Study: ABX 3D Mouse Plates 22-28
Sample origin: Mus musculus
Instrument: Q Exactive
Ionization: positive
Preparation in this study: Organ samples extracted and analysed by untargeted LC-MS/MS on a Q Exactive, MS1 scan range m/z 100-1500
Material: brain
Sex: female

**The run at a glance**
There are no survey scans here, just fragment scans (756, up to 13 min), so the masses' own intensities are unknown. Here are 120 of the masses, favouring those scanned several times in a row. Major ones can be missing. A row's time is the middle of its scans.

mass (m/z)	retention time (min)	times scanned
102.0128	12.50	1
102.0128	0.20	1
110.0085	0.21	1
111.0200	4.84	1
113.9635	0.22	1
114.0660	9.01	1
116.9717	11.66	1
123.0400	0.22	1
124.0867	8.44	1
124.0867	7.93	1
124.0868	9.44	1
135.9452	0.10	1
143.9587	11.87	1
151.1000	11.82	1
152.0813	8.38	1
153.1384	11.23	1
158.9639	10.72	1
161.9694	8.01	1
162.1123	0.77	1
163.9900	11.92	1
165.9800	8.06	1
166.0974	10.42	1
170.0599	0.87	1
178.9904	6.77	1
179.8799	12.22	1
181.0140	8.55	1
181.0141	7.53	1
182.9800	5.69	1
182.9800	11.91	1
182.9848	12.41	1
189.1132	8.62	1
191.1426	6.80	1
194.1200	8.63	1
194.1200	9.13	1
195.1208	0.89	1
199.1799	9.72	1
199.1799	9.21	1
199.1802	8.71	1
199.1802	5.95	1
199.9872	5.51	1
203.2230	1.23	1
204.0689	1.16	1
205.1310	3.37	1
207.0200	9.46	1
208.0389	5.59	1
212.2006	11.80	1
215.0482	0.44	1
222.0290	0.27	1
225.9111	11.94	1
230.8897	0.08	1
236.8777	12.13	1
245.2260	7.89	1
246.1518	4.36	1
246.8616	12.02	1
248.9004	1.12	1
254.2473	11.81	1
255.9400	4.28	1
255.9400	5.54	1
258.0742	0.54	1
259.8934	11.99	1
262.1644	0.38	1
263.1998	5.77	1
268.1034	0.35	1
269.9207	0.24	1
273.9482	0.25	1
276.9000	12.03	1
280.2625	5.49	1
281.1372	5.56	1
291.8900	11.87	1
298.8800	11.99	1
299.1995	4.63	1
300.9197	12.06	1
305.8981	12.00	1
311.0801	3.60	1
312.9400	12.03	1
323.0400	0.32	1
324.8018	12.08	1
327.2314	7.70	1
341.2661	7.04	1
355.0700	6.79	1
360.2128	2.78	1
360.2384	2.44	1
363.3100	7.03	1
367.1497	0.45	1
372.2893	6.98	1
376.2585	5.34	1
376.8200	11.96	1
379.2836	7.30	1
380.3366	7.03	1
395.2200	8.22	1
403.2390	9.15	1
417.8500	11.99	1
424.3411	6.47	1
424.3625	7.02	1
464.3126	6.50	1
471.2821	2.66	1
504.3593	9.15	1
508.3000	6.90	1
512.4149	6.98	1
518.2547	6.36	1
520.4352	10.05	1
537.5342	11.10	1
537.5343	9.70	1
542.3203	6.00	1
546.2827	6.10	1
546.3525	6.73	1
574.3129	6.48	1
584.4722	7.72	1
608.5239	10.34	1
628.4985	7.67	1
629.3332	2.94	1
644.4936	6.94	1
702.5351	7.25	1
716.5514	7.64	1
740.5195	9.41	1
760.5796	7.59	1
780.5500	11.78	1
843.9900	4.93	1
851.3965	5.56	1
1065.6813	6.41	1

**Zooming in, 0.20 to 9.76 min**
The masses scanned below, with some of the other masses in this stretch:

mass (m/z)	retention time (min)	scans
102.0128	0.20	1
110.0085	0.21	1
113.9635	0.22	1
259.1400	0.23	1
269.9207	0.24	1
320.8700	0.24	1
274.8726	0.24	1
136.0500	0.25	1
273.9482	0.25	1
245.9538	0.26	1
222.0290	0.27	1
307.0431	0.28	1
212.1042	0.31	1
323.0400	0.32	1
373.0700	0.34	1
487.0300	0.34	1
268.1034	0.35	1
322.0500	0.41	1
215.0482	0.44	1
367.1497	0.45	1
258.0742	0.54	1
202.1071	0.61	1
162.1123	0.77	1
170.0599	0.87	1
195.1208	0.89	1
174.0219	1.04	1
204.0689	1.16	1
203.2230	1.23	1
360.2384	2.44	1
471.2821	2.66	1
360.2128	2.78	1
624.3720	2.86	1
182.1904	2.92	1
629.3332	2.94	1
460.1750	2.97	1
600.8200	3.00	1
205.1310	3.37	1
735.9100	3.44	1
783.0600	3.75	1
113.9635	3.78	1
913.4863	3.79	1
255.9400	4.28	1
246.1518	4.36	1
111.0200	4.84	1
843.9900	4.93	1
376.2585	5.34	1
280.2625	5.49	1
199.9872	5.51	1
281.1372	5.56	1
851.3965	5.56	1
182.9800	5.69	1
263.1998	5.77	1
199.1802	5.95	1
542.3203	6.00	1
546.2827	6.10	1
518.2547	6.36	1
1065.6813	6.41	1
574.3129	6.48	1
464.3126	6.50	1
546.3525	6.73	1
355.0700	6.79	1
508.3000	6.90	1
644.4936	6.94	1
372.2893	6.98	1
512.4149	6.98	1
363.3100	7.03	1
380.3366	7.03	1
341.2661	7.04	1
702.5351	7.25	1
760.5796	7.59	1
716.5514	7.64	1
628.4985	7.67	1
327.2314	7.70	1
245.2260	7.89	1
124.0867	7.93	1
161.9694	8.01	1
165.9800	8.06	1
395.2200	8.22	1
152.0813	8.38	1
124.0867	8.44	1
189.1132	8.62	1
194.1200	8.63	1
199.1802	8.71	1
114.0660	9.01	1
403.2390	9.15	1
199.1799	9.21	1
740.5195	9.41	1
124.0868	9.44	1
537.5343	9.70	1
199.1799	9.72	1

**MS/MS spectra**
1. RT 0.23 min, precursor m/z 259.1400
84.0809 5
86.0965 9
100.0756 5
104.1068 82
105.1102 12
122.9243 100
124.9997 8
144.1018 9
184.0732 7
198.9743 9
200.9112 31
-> By mass alone: 144.1018 C7H14NO2+, 104.1068 C5H14NO+, 100.0756 C5H10NO+, 86.0965 C5H12N+. Possible markers: 104.1068 (choline).

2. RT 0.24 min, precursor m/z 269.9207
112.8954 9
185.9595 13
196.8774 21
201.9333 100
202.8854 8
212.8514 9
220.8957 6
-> Likely inorganic or metal-containing ion. (p = 0.80)

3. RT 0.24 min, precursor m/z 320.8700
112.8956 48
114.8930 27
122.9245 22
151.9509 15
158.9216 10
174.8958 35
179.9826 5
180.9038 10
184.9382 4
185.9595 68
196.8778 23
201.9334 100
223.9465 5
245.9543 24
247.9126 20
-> Likely inorganic or metal-containing ion. (p = 0.80)

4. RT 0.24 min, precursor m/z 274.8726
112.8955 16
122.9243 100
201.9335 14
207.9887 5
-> Likely inorganic or metal-containing ion. (p = 0.80)

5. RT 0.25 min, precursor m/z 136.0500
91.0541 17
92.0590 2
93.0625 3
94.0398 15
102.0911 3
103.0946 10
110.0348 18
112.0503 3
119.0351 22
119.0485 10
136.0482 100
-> Losses from the precursor: C2H2O to 94.0398. By mass alone: 119.0485 C8H7O+, 110.0348 C4H4N3O+, 94.0398 C4H4N3+, 91.0541 C7H7+. Possible markers: 91.0541 (benzyl or tropylium).

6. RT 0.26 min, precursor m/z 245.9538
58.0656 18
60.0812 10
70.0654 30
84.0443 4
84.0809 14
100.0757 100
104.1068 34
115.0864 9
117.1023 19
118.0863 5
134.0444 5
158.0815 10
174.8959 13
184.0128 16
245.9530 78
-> Not annotated.

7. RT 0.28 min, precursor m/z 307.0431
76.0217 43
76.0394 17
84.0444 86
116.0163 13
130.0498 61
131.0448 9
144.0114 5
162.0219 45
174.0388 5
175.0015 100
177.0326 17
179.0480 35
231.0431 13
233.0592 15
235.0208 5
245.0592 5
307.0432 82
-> Losses from the precursor: C5H8O4 to 175.0015. [M+K]+ of C10H12N4O5; best candidate, uncertain: Inosine, O=c1nc[nH]c2c1ncn2C1OC(CO)C(O)C1O. Another ion of the same compound would help confirm this. (p = 0.56)

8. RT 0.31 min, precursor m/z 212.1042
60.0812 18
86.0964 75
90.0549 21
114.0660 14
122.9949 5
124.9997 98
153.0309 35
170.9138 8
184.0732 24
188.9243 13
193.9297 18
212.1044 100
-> Losses from the precursor: C2H4 to 184.0732, C3H9N to 153.0309. Likely 2-[ethoxy(hydroxy)phosphoryl]oxyethyl-trimethylazanium, CCOP(=O)(O)OCC[N+](C)(C)C (C7H19NO4P, [M]+). (p = 0.76).
Structure candidates for C7H19NO4P [M]+, most likely first: 2-[ethoxy(hydroxy)phosphoryl]oxyethyl-trimethylazanium, CCOP(=O)(O)OCC[N+](C)(C)C 0.76; not listed 0.24

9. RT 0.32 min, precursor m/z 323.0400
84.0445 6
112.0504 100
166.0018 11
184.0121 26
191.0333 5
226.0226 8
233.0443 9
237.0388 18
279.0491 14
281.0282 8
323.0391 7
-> Losses from the precursor: C3H2O3 to 237.0388. By mass alone: 112.0504 C4H6N3O+, 84.0445 C4H6NO+.

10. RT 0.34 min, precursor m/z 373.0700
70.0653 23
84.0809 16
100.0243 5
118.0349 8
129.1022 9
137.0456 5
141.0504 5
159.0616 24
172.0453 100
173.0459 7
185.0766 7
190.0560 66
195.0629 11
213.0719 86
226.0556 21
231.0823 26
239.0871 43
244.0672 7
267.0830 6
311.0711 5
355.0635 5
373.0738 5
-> By mass alone: 129.1022 C6H13N2O+, 84.0809 C5H10N+, 70.0653 C4H8N+. Possible markers: 84.0809 (lysine or pipecolate immonium), 70.0653 (proline immonium).

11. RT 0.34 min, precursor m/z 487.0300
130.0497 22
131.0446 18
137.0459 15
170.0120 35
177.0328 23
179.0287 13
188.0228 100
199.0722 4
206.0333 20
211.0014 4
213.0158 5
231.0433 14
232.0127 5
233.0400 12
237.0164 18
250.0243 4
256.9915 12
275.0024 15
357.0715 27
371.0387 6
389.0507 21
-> By mass alone: 137.0459 C5H5N4O+, 130.0497 C5H8NO3+.

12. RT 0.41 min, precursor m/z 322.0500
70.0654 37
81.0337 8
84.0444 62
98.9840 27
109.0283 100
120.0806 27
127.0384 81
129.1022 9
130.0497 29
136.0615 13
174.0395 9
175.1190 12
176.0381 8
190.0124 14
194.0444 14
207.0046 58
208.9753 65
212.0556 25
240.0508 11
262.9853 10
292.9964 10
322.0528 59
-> By mass alone: 130.0497 C5H8NO3+, 127.0384 C6H7O3+, 109.0283 C6H5O2+, 84.0444 C4H6NO+, 70.0654 C4H8N+. Possible markers: 84.0444 (glutamate or glutamine fragment), 70.0654 (proline immonium).

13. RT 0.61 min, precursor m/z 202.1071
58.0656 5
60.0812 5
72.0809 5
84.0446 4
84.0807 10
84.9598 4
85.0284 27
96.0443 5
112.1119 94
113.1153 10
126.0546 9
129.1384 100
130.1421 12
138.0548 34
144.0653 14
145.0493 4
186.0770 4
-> The ion is C9H16NO4+. This scan alone may not settle the call. (p = 0.96).
Structure candidates for C9H17NO5 [M+H-H2O]+, most likely first: pantothenic acid, CC(C)(CO)C(O)C(=O)NCCC(=O)O 0.20; not listed 0.80

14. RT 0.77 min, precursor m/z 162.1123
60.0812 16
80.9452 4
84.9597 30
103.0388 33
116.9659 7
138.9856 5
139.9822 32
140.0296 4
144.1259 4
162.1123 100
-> Losses from the precursor: C3H9N to 103.0388. The ion is C7H16NO3+.

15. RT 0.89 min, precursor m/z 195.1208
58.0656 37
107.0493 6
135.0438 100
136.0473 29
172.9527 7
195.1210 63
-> [M]+ of C11H16NO2; best candidate, uncertain: (4-carboxyphenyl)methyl-trimethylazanium, C[N+](C)(C)Cc1ccc(C(=O)O)cc1. What was isolated is the M+1 isotope of that ion. (p = 0.53)

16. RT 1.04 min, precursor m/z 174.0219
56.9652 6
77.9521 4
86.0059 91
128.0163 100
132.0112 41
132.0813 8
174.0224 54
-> Losses from the precursor: C2H2O to 132.0112, CH2O2 to 128.0163. Likely formula C6H7NO3S ([M+H]+, ion C6H8NO3S+). (p = 0.77).
Structure candidates for C6H7NO3S [M+H]+, most likely first: CC(=O)C1=NC(C(=O)O)CS1 (in silico) 0.21; 7-oxo-4-thia-1-azabicyclo[3.2.0]heptane-2-carboxylic acid, O=C(O)C1CSC2CC(=O)N21 0.07; not listed 0.72

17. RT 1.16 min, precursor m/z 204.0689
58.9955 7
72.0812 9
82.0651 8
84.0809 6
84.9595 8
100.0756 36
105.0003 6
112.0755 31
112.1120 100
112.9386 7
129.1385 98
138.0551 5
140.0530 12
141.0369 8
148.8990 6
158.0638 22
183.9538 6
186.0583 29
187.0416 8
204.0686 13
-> Losses from the precursor: H2O to 186.0583, CH2O2 to 158.0638, CH2O2 + H2O to 140.0530. Best ion formula, uncertain: C8H14NO3S+. (p = 0.60)

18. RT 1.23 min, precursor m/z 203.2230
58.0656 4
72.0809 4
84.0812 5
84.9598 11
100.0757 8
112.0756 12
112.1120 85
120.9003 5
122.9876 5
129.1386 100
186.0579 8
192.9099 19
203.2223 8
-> Spermine, C10H26N4, [M+H]+, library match (level 2). SMILES NCCCNCCCCNCCCN. Compound class: Organic nitrogen compounds > Organonitrogen compounds.

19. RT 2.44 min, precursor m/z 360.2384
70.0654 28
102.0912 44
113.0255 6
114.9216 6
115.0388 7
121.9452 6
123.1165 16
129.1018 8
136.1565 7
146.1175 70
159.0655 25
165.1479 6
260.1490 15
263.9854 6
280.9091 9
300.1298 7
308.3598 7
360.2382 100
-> Likely formula C18H33NO6 ([M+H]+, ion C18H34NO6+). This scan alone may not settle the call. (p = 0.88)

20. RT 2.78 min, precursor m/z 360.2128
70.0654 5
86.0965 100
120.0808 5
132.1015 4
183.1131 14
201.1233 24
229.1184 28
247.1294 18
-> Likely formula C16H29N3O6 ([M+H]+, ion C16H30N3O6+). (p = 0.98).
Structure candidates for C16H29N3O6 [M+H]+, most likely first: Ile-Asp-Ile, CCC(C)C(N)C(=O)NC(CC(=O)O)C(=O)NC(C(=O)O)C(C)CC 0.13; Leu-Asp-Ile, CCC(C)C(NC(=O)C(CC(=O)O)NC(=O)C(N)CC(C)C)C(=O)O 0.08; Ile-Asp-Leu, CCC(C)C(N)C(=O)NC(CC(=O)O)C(=O)NC(CC(C)C)C(=O)O 0.06; Leu-Asp-Leu, CC(C)CC(N)C(=O)NC(CC(=O)O)C(=O)NC(CC(C)C)C(=O)O 0.06; not listed 0.67

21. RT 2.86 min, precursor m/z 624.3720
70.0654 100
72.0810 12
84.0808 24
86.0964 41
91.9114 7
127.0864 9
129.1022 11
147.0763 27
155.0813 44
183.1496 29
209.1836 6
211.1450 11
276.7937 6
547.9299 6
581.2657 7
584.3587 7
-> Likely formula C29H49N7O8 ([M+H]+, ion C29H50N7O8+). (p = 0.80) Class: Polypeptides.

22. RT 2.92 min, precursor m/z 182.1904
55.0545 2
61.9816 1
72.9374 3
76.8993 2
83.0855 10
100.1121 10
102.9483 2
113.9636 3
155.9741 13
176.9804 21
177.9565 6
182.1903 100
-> Best structure, with high confidence: Dicyclohexylamine, C1CCC(NC2CCCCC2)CC1 (C12H23N, [M+H]+).

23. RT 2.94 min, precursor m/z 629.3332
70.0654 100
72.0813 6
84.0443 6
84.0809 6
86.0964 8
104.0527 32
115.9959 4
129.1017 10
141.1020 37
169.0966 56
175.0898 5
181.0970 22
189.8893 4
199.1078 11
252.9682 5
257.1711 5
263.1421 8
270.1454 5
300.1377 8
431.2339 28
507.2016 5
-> By mass alone: 169.0966 C8H13N2O2+, 141.1020 C7H13N2O+, 129.1017 C6H13N2O+, 86.0964 C5H12N+, 70.0654 C4H8N+. Possible markers: 70.0654 (proline immonium).

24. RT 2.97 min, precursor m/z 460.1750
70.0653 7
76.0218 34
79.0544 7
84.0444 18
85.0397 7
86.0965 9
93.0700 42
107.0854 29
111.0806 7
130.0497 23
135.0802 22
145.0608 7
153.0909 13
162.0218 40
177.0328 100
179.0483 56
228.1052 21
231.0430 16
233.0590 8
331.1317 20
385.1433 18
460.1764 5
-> Losses from the precursor: C2H5NO2 to 385.1433. Best ion formula, uncertain: C19H30N3O8S+. (p = 0.59).
Structure candidates for C19H29N3O8S [M+H]+, most likely first: CCC=CC=CC(CC(=O)O)SCC(NC(=O)CCC(N)C(=O)O)C(=O)NCC(=O)O (in silico) 0.18; not listed 0.82

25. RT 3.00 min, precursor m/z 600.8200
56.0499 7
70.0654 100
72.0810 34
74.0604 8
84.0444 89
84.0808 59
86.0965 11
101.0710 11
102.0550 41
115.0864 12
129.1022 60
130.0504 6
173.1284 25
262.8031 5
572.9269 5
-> By mass alone: 129.1022 C6H13N2O+, 102.0550 C4H8NO2+, 84.0808 C5H10N+, 84.0444 C4H6NO+, 70.0654 C4H8N+. Possible markers: 84.0808 (lysine or pipecolate immonium), 84.0444 (glutamate or glutamine fragment), 70.0654 (proline immonium).

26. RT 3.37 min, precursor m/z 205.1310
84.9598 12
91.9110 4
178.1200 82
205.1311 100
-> Losses from the precursor: HCN to 178.1200. Best ion formula, uncertain: C10H18N2NaO+. (p = 0.77)

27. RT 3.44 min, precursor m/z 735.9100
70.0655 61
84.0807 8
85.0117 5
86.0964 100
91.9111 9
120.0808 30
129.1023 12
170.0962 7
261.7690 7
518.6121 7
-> By mass alone: 129.1023 C6H13N2O+, 120.0808 C8H10N+, 86.0964 C5H12N+, 84.0807 C5H10N+, 70.0655 C4H8N+. Possible markers: 120.0808 (phenylalanine immonium), 86.0964 (leucine or isoleucine immonium), 70.0655 (proline immonium).

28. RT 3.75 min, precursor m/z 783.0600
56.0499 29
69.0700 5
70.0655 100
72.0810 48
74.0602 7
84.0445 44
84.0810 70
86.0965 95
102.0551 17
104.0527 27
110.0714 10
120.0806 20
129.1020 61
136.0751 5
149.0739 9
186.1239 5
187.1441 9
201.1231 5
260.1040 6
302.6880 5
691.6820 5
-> By mass alone: 129.1020 C6H13N2O+, 86.0965 C5H12N+, 84.0810 C5H10N+, 72.0810 C4H10N+, 70.0655 C4H8N+. Possible markers: 86.0965 (leucine or isoleucine immonium), 84.0810 (lysine or pipecolate immonium), 70.0655 (proline immonium).

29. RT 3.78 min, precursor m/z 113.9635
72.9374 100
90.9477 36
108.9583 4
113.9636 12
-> Probably not a sample metabolite as such: iron adduct ion, FeC2H4NO+. (p = 0.97)

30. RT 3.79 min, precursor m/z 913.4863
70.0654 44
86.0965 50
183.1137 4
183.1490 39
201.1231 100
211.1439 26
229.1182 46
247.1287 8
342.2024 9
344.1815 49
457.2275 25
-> Best ion formula, uncertain: C41H69N8O15+. (p = 0.81)

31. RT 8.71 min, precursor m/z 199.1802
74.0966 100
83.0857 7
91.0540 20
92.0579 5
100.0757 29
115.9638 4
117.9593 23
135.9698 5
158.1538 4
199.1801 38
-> Likely formula C11H22N2O ([M+H]+, ion C11H23N2O+). (p = 0.95). Class: Organic carbonic acids and derivatives.
Structure candidates for C11H22N2O [M+H]+, most likely first: 3-cyclohexyl-1,1-diethylurea, CCN(CC)C(=O)NC1CCCCC1 0.38; not listed 0.62

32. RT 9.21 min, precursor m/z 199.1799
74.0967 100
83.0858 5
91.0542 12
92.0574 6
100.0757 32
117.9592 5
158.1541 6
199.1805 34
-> Likely formula C11H22N2O ([M+H]+, ion C11H23N2O+). (p = 0.93). Class: Organic carbonic acids and derivatives.
Structure candidates for C11H22N2O [M+H]+, most likely first: 3-cyclohexyl-1,1-diethylurea, CCN(CC)C(=O)NC1CCCCC1 0.20; not listed 0.80

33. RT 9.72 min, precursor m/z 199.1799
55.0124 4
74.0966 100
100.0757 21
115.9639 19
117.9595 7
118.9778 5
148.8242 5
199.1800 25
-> Likely formula C11H22N2O ([M+H]+, ion C11H23N2O+). (p = 0.94). Class: Organic carbonic acids and derivatives.
Structure candidates for C11H22N2O [M+H]+, most likely first: 3-cyclohexyl-1,1-diethylurea, CCN(CC)C(=O)NC1CCCCC1 0.19; not listed 0.81

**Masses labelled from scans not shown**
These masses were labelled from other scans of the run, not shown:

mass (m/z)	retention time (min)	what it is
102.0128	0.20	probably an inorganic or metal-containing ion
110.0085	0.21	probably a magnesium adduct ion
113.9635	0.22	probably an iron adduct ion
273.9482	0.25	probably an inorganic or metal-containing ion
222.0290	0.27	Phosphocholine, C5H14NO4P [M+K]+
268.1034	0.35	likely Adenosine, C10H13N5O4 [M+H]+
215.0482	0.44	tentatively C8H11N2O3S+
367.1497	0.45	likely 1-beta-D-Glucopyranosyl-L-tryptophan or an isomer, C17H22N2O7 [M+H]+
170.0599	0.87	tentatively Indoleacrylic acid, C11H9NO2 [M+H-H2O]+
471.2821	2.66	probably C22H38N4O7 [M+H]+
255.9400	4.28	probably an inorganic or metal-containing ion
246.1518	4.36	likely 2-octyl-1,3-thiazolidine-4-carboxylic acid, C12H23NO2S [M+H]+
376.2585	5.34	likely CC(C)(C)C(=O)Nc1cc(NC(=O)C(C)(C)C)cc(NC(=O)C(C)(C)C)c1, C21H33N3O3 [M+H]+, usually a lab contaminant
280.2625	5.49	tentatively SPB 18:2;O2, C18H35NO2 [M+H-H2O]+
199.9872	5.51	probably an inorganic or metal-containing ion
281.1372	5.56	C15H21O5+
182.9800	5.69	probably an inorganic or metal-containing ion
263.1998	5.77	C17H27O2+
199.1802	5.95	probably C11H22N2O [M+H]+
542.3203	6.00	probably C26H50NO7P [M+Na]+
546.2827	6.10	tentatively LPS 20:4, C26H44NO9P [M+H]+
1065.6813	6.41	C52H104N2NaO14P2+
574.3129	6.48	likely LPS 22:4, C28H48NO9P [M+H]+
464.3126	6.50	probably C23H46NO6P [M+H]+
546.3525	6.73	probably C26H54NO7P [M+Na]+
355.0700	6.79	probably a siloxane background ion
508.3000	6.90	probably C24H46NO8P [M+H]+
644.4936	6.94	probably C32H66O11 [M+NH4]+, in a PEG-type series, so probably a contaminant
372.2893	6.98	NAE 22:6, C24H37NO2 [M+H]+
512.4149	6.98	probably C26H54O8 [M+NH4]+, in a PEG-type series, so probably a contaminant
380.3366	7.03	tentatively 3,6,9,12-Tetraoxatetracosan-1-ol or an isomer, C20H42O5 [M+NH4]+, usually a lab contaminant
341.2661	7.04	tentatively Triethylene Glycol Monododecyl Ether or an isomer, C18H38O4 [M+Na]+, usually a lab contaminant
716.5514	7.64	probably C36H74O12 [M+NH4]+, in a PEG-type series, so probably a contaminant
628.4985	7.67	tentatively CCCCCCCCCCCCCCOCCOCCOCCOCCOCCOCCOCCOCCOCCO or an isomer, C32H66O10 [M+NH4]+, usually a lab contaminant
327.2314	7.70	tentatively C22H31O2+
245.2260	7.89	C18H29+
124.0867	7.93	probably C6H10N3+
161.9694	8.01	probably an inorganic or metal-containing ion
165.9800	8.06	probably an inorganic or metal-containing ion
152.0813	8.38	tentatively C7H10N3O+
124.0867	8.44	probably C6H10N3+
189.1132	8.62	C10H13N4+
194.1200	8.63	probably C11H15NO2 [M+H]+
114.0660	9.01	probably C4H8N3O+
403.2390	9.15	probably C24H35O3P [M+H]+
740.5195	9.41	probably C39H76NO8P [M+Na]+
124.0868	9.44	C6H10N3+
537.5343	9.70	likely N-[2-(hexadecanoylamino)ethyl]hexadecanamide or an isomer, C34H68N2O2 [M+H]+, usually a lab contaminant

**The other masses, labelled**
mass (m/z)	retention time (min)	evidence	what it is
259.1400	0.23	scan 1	unknown
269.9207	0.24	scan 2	probably an inorganic or metal-containing ion
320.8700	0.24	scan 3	probably an inorganic or metal-containing ion
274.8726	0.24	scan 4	probably an inorganic or metal-containing ion
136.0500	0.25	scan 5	unknown
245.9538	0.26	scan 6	unknown
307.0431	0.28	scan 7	tentatively Inosine, C10H12N4O5 [M+K]+
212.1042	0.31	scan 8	likely 2-[ethoxy(hydroxy)phosphoryl]oxyethyl-trimethylazanium, C7H19NO4P [M]+
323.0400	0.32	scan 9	unknown
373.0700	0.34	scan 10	unknown
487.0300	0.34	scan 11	unknown
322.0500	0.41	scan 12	unknown
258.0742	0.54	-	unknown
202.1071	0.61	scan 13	probably C9H16NO4+
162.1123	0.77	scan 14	probably C7H16NO3+
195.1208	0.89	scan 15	perhaps an isotope peak of C11H16NO2+
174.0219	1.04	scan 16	probably C6H7NO3S [M+H]+
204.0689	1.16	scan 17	tentatively C8H14NO3S+
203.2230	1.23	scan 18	putatively Spermine, C10H26N4 [M+H]+
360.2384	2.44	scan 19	probably C18H33NO6 [M+H]+
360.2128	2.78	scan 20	probably C16H29N3O6 [M+H]+
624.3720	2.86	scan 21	probably C29H49N7O8 [M+H]+
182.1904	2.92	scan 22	likely Dicyclohexylamine, C12H23N [M+H]+, usually a lab contaminant
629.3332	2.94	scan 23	unknown
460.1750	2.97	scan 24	tentatively C19H30N3O8S+
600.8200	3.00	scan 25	unknown
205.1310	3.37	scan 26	tentatively C10H18N2NaO+
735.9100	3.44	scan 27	unknown
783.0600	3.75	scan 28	unknown
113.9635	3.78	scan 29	probably an iron adduct ion
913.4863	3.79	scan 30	tentatively C41H69N8O15+
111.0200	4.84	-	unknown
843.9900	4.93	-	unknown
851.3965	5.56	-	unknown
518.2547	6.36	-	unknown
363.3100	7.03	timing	probably [M+H]+ of the molecule that gives 380.3366 (tentatively 3,6,9,12-Tetraoxatetracosan-1-ol or an isomer), usually a lab contaminant
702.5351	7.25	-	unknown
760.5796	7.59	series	probably an ethoxylated polymer, one of a series 44.026 Da apart in neutral mass
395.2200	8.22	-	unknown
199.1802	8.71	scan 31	probably C11H22N2O [M+H]+
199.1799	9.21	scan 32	probably C11H22N2O [M+H]+
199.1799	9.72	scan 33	probably C11H22N2O [M+H]+

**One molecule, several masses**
- At 7.03 min, 2 masses probably come from one molecule, tentatively 3,6,9,12-Tetraoxatetracosan-1-ol or an isomer (C20H42O5), usually a lab contaminant: 380.3366 [M+NH4]+ and 363.3100 [M+H]+.